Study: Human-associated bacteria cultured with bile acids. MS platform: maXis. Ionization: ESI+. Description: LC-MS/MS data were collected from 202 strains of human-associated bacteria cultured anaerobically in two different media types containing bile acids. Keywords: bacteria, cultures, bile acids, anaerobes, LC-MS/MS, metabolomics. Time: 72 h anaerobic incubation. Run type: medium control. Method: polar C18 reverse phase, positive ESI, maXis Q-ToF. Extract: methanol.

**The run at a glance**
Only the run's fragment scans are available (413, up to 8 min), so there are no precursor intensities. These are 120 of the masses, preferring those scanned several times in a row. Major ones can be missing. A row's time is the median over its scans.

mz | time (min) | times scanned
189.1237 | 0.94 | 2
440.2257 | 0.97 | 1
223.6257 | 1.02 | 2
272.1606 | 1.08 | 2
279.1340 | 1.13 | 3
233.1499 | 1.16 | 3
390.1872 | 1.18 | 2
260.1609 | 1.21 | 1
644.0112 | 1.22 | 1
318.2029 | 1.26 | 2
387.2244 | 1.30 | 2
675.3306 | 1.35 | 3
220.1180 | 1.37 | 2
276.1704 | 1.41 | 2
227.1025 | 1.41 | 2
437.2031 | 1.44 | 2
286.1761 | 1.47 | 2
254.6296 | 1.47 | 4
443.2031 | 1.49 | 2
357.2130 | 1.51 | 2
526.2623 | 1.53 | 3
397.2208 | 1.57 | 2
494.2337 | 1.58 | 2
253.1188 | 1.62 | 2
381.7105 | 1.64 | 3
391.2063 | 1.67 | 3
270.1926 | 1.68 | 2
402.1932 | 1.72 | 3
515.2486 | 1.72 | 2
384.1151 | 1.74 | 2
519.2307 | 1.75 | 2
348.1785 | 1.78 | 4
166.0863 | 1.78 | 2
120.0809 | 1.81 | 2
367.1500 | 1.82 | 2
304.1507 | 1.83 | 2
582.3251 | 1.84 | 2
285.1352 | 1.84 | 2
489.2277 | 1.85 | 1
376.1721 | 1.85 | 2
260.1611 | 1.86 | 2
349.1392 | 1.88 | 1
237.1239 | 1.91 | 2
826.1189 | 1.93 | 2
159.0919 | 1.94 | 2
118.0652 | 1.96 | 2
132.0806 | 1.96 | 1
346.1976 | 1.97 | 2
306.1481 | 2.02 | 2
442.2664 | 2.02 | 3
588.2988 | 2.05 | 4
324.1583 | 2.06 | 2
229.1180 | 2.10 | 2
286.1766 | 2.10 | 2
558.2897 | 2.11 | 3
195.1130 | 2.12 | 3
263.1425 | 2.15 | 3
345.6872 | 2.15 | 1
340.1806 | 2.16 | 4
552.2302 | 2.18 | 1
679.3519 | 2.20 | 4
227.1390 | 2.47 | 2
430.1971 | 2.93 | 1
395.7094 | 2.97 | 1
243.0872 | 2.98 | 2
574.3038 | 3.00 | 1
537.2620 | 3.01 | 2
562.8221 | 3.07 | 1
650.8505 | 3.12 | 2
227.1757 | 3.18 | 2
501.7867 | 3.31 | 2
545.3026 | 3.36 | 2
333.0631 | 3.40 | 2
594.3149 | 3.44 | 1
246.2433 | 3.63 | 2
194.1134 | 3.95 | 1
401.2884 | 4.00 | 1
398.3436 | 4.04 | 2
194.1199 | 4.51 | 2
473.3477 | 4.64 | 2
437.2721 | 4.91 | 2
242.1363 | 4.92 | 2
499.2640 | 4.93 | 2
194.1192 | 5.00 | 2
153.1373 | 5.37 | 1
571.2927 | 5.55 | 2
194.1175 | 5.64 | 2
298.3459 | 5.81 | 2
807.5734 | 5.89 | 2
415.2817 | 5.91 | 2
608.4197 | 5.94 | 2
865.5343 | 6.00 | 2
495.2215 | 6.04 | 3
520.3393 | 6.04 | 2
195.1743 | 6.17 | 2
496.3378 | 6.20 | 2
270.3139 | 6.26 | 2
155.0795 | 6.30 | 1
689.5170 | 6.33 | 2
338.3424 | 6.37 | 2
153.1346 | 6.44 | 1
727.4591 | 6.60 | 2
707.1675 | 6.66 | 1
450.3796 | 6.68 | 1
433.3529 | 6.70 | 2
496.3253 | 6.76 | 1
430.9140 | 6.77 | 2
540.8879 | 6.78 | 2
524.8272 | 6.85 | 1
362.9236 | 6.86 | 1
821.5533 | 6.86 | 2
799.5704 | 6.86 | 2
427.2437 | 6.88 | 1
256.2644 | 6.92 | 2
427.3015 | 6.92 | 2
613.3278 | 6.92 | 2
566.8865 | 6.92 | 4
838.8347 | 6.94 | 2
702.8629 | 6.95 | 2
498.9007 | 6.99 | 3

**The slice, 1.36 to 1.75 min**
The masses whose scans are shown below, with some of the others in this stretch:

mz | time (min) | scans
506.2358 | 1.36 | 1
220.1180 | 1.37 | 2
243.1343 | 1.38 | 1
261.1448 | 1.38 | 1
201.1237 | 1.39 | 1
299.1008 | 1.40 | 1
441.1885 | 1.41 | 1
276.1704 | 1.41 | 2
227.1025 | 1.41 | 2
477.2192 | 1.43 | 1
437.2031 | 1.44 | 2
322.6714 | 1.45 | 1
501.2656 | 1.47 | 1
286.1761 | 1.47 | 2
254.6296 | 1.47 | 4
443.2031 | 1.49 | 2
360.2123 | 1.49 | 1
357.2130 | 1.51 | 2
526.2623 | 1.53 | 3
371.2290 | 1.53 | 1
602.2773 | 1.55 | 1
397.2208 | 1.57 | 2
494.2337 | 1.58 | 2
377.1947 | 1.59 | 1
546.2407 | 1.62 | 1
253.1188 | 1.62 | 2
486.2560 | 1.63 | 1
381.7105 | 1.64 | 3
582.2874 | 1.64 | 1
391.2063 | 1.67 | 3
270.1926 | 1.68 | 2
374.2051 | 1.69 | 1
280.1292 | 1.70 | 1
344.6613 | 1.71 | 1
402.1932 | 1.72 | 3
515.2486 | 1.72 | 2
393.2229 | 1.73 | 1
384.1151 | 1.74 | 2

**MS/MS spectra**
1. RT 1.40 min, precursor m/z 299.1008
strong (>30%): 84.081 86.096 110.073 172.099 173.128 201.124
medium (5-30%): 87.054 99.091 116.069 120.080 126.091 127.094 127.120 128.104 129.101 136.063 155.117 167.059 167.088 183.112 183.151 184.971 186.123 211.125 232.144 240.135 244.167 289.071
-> Neutral losses: H3PO4 to 201.124. Fragments with one fitting formula: 86.096 C5H12N+, 84.081 C5H10N+. Often a marker: 86.096 (leucine or isoleucine immonium), 84.081 (lysine or pipecolate immonium); isomers are possible.

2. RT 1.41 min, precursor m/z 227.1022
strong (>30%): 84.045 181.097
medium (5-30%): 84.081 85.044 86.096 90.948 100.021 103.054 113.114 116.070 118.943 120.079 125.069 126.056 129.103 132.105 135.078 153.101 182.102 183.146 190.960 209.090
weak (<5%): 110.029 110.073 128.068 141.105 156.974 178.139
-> Ion C10H15N2O4+, likely [M+H]+ of C10H14N2O4; structure open. This scan alone may not settle the call. Confidence 0.73.
Peaks:
84.045: C4H6NO+
84.081: C5H10N+
86.096: C5H12N+
103.054: C8H7+
116.070: C5H10NO2+
129.103: C6H13N2O+ loss of C4H2O3
181.097: C9H13N2O2+ loss of CH2O2

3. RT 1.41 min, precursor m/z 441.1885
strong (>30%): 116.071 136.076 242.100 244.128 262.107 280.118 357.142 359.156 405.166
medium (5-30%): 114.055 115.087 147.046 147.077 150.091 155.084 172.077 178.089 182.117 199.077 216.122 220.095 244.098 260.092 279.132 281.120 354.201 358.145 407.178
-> Ion C20H29N2O9+, likely [M+H]+ of C20H28N2O9; structure open. Confidence 0.87. Likely class: Carboxylic acids and derivatives.
Peaks:
114.055: C5H8NO2+
115.087: C5H11N2O+
116.071: C5H10NO2+
136.076: C8H10NO+
147.077: C5H11N2O3+
150.091: C9H12NO+
172.077: C11H10NO+
182.117: C10H16NO2+
244.098: C14H14NO3+
260.092: C14H14NO4+
262.107: C14H16NO4+
279.132: C14H19N2O4+
280.118: C14H18NO5+
357.142: C16H23NO8+•
359.156: C16H25NO8+•
405.166: C20H25N2O7+ loss of 2 H2O
Structure candidates for C20H28N2O9 [M+H]+, most likely first:
O=C(CNC(Cc1ccc(O)cc1)C(=O)N1CCCC1C(=O)O)C(O)C(O)C(O)CO (in silico), p=7%
O=C(O)C1CCCN1C(=O)C(Cc1ccc(O)cc1)NCC1(O)OC(CO)C(O)C1O (in silico), p=6%
not listed, p=87%

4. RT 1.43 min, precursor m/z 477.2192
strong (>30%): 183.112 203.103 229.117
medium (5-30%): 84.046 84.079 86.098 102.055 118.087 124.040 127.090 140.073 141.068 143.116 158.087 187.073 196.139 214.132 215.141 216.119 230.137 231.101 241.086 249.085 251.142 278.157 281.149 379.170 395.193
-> Ion formula probably C19H33N4O10+. Confidence 0.57.
Peaks:
102.055: C4H8NO2+
118.087: C5H12NO2+
124.040: C6H6NO2+
203.103: C8H15N2O4+
215.141: C13H17N3+•
229.117: C10H17N2O4+
231.101: C14H15O3+
241.086: C15H13O3+
281.149: C14H21N2O4+
379.170: C15H27N2O9+ loss of C4H6N2O

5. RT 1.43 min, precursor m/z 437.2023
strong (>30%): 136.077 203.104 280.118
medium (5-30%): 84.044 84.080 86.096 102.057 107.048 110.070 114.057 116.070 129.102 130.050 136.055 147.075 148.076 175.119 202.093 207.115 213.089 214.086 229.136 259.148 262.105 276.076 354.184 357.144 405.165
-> Ion formula probably C20H29N4O7+. This scan alone may not settle the call. Confidence 0.77.
Peaks:
84.044: C4H6NO+
84.080: C5H10N+
86.096: C5H12N+
116.070: C5H10NO2+
129.102: C6H13N2O+
130.050: C5H8NO3+
148.076: C9H10NO+
175.119: C6H15N4O2+
203.104: C8H15N2O4+
214.086: C13H12NO2+
280.118: C14H18NO5+
357.144: C19H21N2O5+

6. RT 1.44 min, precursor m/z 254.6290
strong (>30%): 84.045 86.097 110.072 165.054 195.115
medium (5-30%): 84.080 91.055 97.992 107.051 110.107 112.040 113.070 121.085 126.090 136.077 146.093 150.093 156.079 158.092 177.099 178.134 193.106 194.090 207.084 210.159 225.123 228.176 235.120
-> No confident match or formula.

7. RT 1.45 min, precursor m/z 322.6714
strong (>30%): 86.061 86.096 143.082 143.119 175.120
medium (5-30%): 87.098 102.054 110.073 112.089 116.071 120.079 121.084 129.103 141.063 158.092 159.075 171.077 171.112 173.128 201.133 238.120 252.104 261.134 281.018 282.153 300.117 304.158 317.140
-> Fragments with one fitting formula: 116.071 C5H10NO2+, 102.054 C4H8NO2+, 86.096 C5H12N+, 86.061 C4H8NO+. Often a marker: 86.096 (leucine or isoleucine immonium); isomers are possible.

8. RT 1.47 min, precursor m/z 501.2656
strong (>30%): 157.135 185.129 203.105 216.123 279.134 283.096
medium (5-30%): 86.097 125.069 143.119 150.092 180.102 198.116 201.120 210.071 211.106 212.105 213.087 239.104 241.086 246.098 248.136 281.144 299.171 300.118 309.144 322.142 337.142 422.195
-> Ion formula probably C21H37N6O8+. This scan alone may not settle the call. Confidence 0.76.
Peaks:
86.097: C5H12N+
143.119: C7H15N2O+
150.092: C9H12NO+
180.102: C10H14NO2+
185.129: C9H17N2O2+
203.105: C9H11N6+
213.087: C9H13N2O4+
216.123: C10H18NO4+
239.104: C12H11N6+
241.086: C15H13O3+
248.136: C8H18N5O4+
279.134: C14H19N2O4+
300.118: C12H18N3O6+
309.144: C15H21N2O5+
Structure candidates for C21H36N6O8 [M+H]+, most likely first:
CC(C)CC(NC(=O)C(C)N)C(=O)NC(CC(N)=O)C(=O)NC(CO)C(=O)N1CCCC1C(=O)O, p=11%
CCC(C)C(N)C(=O)NC(C)C(=O)NCC(=O)NCC(=O)N1CCCC1C(=O)NC(CO)C(=O)O, p=6%
not listed, p=83%

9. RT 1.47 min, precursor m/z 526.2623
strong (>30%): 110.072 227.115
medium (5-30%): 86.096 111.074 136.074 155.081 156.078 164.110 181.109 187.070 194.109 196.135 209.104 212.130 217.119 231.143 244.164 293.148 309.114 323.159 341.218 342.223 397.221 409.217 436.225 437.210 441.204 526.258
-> [M+H]+ of C22H35N7O8; a weak lead is CC(C)CC(NC(=O)CNC(=O)C(N)CCC(=O)O)C(=O)NC(Cc1cnc[nH]1)C(=O)NC(C)C(=O)O or something close to it. Confidence 0.50. Likely class: Polypeptides.
Peaks:
86.096: C5H12N+
110.072: C5H8N3+
155.081: C7H11N2O2+
181.109: C8H13N4O+
187.070: C5H9N5O3+•
209.104: C9H13N4O2+
212.130: C14H16N2+•
293.148: C15H21N2O4+
309.114: C8H17N6O7+
526.258: precursor
Structure candidates for C22H35N7O8 [M+H]+, most likely first:
CC(C)CC(NC(=O)CNC(=O)C(N)CCC(=O)O)C(=O)NC(Cc1cnc[nH]1)C(=O)NC(C)C(=O)O, p=13%
not listed, p=87%

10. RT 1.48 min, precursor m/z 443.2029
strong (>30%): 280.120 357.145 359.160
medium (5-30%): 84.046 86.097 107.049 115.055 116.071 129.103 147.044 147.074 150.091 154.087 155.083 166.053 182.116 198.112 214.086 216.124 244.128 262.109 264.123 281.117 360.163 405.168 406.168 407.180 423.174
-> Ion formula probably C20H31N2O9+. Confidence 0.72.
Peaks:
86.097: C5H12N+
107.049: C7H7O+
116.071: C5H10NO2+
129.103: C6H13N2O+
147.044: C9H7O2+
150.091: C9H12NO+
154.087: C8H12NO2+
198.112: C10H16NO3+
214.086: C13H12NO2+
216.124: C10H18NO4+
262.109: C14H16NO4+
264.123: C14H18NO4+
280.120: C14H18NO5+
281.117: C18H17O3+
357.145: C19H21N2O5+
359.160: C19H23N2O5+
407.180: C20H27N2O7+ loss of 2 H2O
Structure candidates for C20H30N2O9 [M+H]+, most likely first:
CC(C)C(NC(=O)C(Cc1ccc(O)cc1)NCC(=O)C(O)C(O)C(O)CO)C(=O)O (in silico), p=6%
CC(C)C(NC(=O)C(Cc1ccc(O)cc1)NCC1(O)OC(CO)C(O)C1O)C(=O)O (in silico), p=5%
not listed, p=89%

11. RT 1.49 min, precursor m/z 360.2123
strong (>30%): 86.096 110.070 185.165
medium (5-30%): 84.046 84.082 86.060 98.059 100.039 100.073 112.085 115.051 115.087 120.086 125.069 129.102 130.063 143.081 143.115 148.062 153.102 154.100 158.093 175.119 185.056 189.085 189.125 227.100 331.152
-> Ion C16H30N3O6+, likely [M+H]+ of C16H29N3O6; structure open. This scan alone may not settle the call. Confidence 0.92.
Peaks:
86.060: C4H8NO+
86.096: C5H12N+
100.039: C4H6NO2+
110.070: C5H8N3+
115.051: C4H7N2O2+
115.087: C5H11N2O+
129.102: C6H13N2O+
143.081: C6H11N2O2+
153.102: C8H13N2O+
158.093: C6H12N3O2+
185.056: C7H9N2O4+
185.165: C10H21N2O+

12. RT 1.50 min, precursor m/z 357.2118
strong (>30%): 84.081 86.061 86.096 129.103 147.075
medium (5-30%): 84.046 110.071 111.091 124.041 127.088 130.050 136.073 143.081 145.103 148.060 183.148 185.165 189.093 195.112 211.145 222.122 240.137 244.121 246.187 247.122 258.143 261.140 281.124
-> [M+H]+ of C16H28N4O5; a weak lead is Ile-Pro-Gln, CCC(C)C(N)C(=O)N1CCCC1C(=O)NC(CCC(N)=O)C(=O)O or something close to it. This scan alone may not settle the call. Confidence 0.51.
Peaks:
84.081: C5H10N+
86.096: C5H12N+
110.071: C5H8N3+
111.091: C6H11N2+
129.103: C6H13N2O+
130.050: C5H8NO3+
143.081: C6H11N2O2+
148.060: C5H10NO4+
183.148: C10H19N2O+
185.165: C10H21N2O+
195.112: C10H15N2O2+
211.145: C11H19N2O2+
240.137: C14H16N4+•
244.121: C14H16N2O2+•
281.124: C14H19NO5+•
Structure candidates for C16H28N4O5 [M+H]+, most likely first:
Ile-Pro-Gln, CCC(C)C(N)C(=O)N1CCCC1C(=O)NC(CCC(N)=O)C(=O)O, p=31%
Leu-Pro-Gln, CC(C)CC(N)C(=O)N1CCCC1C(=O)NC(CCC(N)=O)C(=O)O, p=16%
not listed, p=53%

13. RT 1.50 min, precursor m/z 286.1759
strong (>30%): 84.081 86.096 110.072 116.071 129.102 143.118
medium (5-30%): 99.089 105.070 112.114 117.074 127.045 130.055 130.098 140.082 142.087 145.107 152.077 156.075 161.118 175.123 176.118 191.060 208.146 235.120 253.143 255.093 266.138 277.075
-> Ion C13H24N3O4+, likely [M+H]+ of C13H23N3O4; structure open. Confidence 0.81. Likely class: Carboxylic acids and derivatives.
Peaks:
84.081: C5H10N+
86.096: C5H12N+
105.070: C8H9+
110.072: C5H8N3+
116.071: C5H10NO2+
129.102: C6H13N2O+
130.098: C5H12N3O+
140.082: C6H10N3O+
142.087: C7H12NO2+
143.118: C7H15N2O+
175.123: C11H15N2+
176.118: C10H14N3+
235.120: C13H17NO3+•
Structure candidates for C13H23N3O4 [M+H]+, most likely first:
CC(C)CC(N)C(=O)NCC(=O)N1CCCC1C(=O)O, p=15%
Gly-Leu-Pro, CC(C)CC(NC(=O)CN)C(=O)N1CCCC1C(=O)O, p=13%
Gly-Ile-Pro, CCC(C)C(NC(=O)CN)C(=O)N1CCCC1C(=O)O, p=7%
Val-Ala-Pro, CC(NC(=O)C(N)C(C)C)C(=O)N1CCCC1C(=O)O, p=4%
not listed, p=61%

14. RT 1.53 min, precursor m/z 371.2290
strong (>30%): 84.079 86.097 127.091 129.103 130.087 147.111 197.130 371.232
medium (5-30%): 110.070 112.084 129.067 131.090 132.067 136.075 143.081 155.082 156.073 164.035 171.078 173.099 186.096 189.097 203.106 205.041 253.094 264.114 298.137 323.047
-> Ion formula probably C17H31N4O5+.

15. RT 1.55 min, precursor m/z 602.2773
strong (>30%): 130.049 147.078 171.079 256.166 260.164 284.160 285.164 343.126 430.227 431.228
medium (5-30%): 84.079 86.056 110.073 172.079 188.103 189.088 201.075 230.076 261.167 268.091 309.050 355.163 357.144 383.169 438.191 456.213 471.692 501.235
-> Ion C24H40N7O11+, likely [M+H]+ of C24H39N7O11; structure open. Confidence 0.89. Likely class: Carboxylic acids and derivatives. This scan alone may not settle the call.
Peaks:
130.049: C5H8NO3+
147.078: C8H9N3+•
171.079: C10H9N3+•
188.103: C7H14N3O3+
230.076: C8H12N3O5+
256.166: C12H22N3O3+
260.164: C16H22NO2+
309.050: C16H9N2O5+
343.126: C13H19N4O7+
357.144: C16H23NO8+•
501.235: C23H31N7O6+•

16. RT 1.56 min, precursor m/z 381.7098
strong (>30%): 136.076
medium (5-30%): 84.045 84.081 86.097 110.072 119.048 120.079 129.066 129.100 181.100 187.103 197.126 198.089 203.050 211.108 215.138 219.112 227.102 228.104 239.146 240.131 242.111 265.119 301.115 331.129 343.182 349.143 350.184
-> Fragments with one fitting formula: 136.076 C8H10NO+, 86.097 C5H12N+, 84.081 C5H10N+, 84.045 C4H6NO+. Often a marker: 136.076 (tyrosine immonium), 84.081 (lysine or pipecolate immonium); isomers are possible.

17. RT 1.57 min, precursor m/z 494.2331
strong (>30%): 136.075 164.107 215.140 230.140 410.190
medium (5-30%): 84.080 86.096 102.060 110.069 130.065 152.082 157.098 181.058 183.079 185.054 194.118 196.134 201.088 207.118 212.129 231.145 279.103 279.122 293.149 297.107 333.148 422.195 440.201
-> Ion formula probably C20H36N3O11+. This scan alone may not settle the call. Confidence 0.72.
Peaks:
86.096: C5H12N+
130.065: C9H8N+
136.075: C8H10NO+
152.082: C7H10N3O+
157.098: C7H13N2O2+
164.107: C10H14NO+
183.079: C11H9N3+•
194.118: C11H16NO2+
196.134: C11H18NO2+
201.088: C8H13N2O4+
207.118: C16H15+
212.129: C11H18NO3+
215.140: C10H19N2O3+
230.140: C11H20NO4+
440.201: C20H30N3O8+ loss of 3 H2O

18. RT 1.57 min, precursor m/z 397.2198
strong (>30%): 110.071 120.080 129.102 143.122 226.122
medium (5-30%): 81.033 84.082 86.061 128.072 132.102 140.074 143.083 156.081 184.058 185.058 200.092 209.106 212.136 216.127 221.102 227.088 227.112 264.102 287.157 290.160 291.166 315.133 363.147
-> Ion formula probably C17H29N6O5+. Confidence 0.55.
Peaks:
81.033: C5H5O+
86.061: C4H8NO+
110.071: C5H8N3+
129.102: C6H13N2O+
132.102: C6H14NO2+
156.081: C11H10N+
185.058: C10H7N3O+•
209.106: C11H15NO3+•
212.136: C5H18N5O4+
227.088: C7H11N6O3+
290.160: C14H20N5O2+
291.166: C11H23N4O5+
315.133: C15H17N5O3+•

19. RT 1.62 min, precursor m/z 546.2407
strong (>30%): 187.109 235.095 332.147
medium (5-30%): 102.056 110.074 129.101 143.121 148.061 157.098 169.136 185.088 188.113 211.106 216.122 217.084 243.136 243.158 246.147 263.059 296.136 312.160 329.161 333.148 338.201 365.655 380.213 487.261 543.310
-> Ion formula probably C22H36N5O11+. Confidence 0.55.
Peaks:
148.061: C6H6N5+
217.084: C11H11N3O2+•
243.158: C13H23O4+
312.160: C19H22NO3+
329.161: C16H25O7+
338.201: C21H26N2O2+•
380.213: C14H30N5O7+

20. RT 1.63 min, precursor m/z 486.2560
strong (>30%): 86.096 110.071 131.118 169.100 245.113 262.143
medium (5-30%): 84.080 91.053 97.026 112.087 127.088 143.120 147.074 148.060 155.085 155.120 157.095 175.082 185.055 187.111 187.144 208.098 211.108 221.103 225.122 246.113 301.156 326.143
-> Ion formula probably C21H36N5O8+. This scan alone may not settle the call. Confidence 0.72.
Peaks:
84.080: C5H10N+
86.096: C5H12N+
97.026: C3H3N3O+•
110.071: C5H8N3+
112.087: C5H10N3+
131.118: C6H15N2O+
148.060: C5H10NO4+
155.085: C12H11+
175.082: C5H11N4O3+
185.055: C7H9N2O4+
187.111: C13H15O+
187.144: C9H19N2O2+
208.098: C14H12N2+•
211.108: C10H15N2O3+
245.113: C10H17N2O5+
246.113: C14H16NO3+
262.143: C15H20NO3+

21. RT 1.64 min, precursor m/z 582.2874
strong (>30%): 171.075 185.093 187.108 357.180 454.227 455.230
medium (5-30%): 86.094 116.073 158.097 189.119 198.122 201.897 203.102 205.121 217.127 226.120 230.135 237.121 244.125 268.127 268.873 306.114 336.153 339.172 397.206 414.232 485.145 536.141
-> Ion formula probably C25H40N7O9+. This scan alone may not settle the call. Confidence 0.61.
Peaks:
158.097: C11H12N+
171.075: C5H9N5O2+•
187.108: C8H15N2O3+
198.122: C7H14N6O+•
203.102: C8H15N2O4+
205.121: C9H13N6+
244.125: C5H18N5O6+
339.172: C20H23N2O3+
414.232: C13H32N7O8+

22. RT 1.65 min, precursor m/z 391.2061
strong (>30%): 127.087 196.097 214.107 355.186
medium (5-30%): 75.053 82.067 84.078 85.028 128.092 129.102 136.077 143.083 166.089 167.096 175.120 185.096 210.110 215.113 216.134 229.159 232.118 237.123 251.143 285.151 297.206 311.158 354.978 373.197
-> Ion C17H31N2O8+, likely [M+H]+ of C17H30N2O8; structure open. This scan alone may not settle the call. Confidence 0.71.
Peaks:
85.028: C4H5O2+
127.087: C6H11N2O+
129.102: C6H13N2O+
185.096: C13H13O+
196.097: C10H14NO3+
214.107: C10H16NO4+
229.159: C16H21O+
232.118: C10H18NO5+
355.186: C17H27N2O6+ loss of 2 H2O
373.197: C17H29N2O7+ loss of H2O

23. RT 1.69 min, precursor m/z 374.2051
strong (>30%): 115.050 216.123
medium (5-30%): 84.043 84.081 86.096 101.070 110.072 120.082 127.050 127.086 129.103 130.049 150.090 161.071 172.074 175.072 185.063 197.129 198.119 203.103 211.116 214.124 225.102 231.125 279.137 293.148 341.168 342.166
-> Fragments with one fitting formula: 129.103 C6H13N2O+, 127.050 C5H7N2O2+, 120.082 C8H10N+, 115.050 C4H7N2O2+, 86.096 C5H12N+, 84.081 C5H10N+. Often a marker: 86.096 (leucine or isoleucine immonium), 84.081 (lysine or pipecolate immonium); isomers are possible.

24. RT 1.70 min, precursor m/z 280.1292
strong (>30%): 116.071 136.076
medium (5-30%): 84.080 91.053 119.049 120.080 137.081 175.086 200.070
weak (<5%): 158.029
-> Ion formula probably C13H18N3O4+. Confidence 0.58. Likely class: Carboxylic acids and derivatives.
Peaks:
84.080: C5H10N+
116.071: C5H10NO2+
119.049: C8H7O+
120.080: C8H10N+
136.076: C8H10NO+
175.086: C10H11N2O+
200.070: C12H10NO2+

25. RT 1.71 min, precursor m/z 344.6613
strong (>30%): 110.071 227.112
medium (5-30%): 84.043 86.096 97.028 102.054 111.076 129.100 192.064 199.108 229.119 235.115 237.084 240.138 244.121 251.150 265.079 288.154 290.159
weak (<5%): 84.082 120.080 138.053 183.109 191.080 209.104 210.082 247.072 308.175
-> Fragments with one fitting formula: 102.054 C4H8NO2+, 86.096 C5H12N+. Often a marker: 86.096 (leucine or isoleucine immonium); isomers are possible.

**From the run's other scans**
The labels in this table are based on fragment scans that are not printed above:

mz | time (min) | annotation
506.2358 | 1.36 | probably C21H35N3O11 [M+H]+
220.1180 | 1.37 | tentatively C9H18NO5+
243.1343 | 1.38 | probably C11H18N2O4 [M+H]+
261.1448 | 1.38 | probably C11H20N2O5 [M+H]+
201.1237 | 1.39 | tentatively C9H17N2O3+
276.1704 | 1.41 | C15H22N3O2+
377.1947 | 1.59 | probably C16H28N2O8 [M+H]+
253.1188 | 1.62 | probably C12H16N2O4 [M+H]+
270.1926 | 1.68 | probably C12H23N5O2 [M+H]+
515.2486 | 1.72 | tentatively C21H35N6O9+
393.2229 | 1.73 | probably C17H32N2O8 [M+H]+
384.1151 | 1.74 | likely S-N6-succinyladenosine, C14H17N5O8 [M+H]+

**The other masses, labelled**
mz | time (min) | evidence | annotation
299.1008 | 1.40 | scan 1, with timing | probably [M+K]+ of the molecule that gives 261.1448 (C11H20N2O5)
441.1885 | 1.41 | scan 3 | probably C20H28N2O9 [M+H]+
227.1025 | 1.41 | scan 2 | probably C10H14N2O4 [M+H]+
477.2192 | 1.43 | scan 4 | tentatively C19H33N4O10+
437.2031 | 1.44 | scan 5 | tentatively C20H29N4O7+
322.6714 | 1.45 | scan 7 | unknown
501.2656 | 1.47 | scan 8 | tentatively C21H37N6O8+
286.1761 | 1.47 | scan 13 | probably C13H23N3O4 [M+H]+
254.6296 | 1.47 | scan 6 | unknown
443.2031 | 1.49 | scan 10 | tentatively C20H31N2O9+
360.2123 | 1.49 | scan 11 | probably C16H29N3O6 [M+H]+
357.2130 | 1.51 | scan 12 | tentatively Ile-Pro-Gln or an isomer, C16H28N4O5 [M+H]+
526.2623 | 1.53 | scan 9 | tentatively CC(C)CC(NC(=O)CNC(=O)C(N)CCC(=O)O)C(=O)NC(Cc1cnc[nH]1)C(=O)NC(C)C(=O)O or an isomer, C22H35N7O8 [M+H]+
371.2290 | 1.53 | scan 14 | tentatively C17H31N4O5+
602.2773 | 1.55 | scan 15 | probably C24H39N7O11 [M+H]+
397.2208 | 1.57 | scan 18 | tentatively C17H29N6O5+
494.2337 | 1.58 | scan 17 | tentatively C20H36N3O11+
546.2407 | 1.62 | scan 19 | tentatively C22H36N5O11+
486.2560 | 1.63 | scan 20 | tentatively C21H36N5O8+
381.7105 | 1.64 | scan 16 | unknown
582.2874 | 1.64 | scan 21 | tentatively C25H40N7O9+
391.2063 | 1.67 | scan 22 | probably C17H30N2O8 [M+H]+
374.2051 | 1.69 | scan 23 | unknown
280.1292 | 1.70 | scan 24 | tentatively C13H18N3O4+
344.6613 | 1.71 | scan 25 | unknown
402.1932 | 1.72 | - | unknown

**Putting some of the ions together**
- At 1.38 min, 2 masses probably come from one molecule, C11H20N2O5: 261.1448 [M+H]+ and 299.1008 [M+K]+.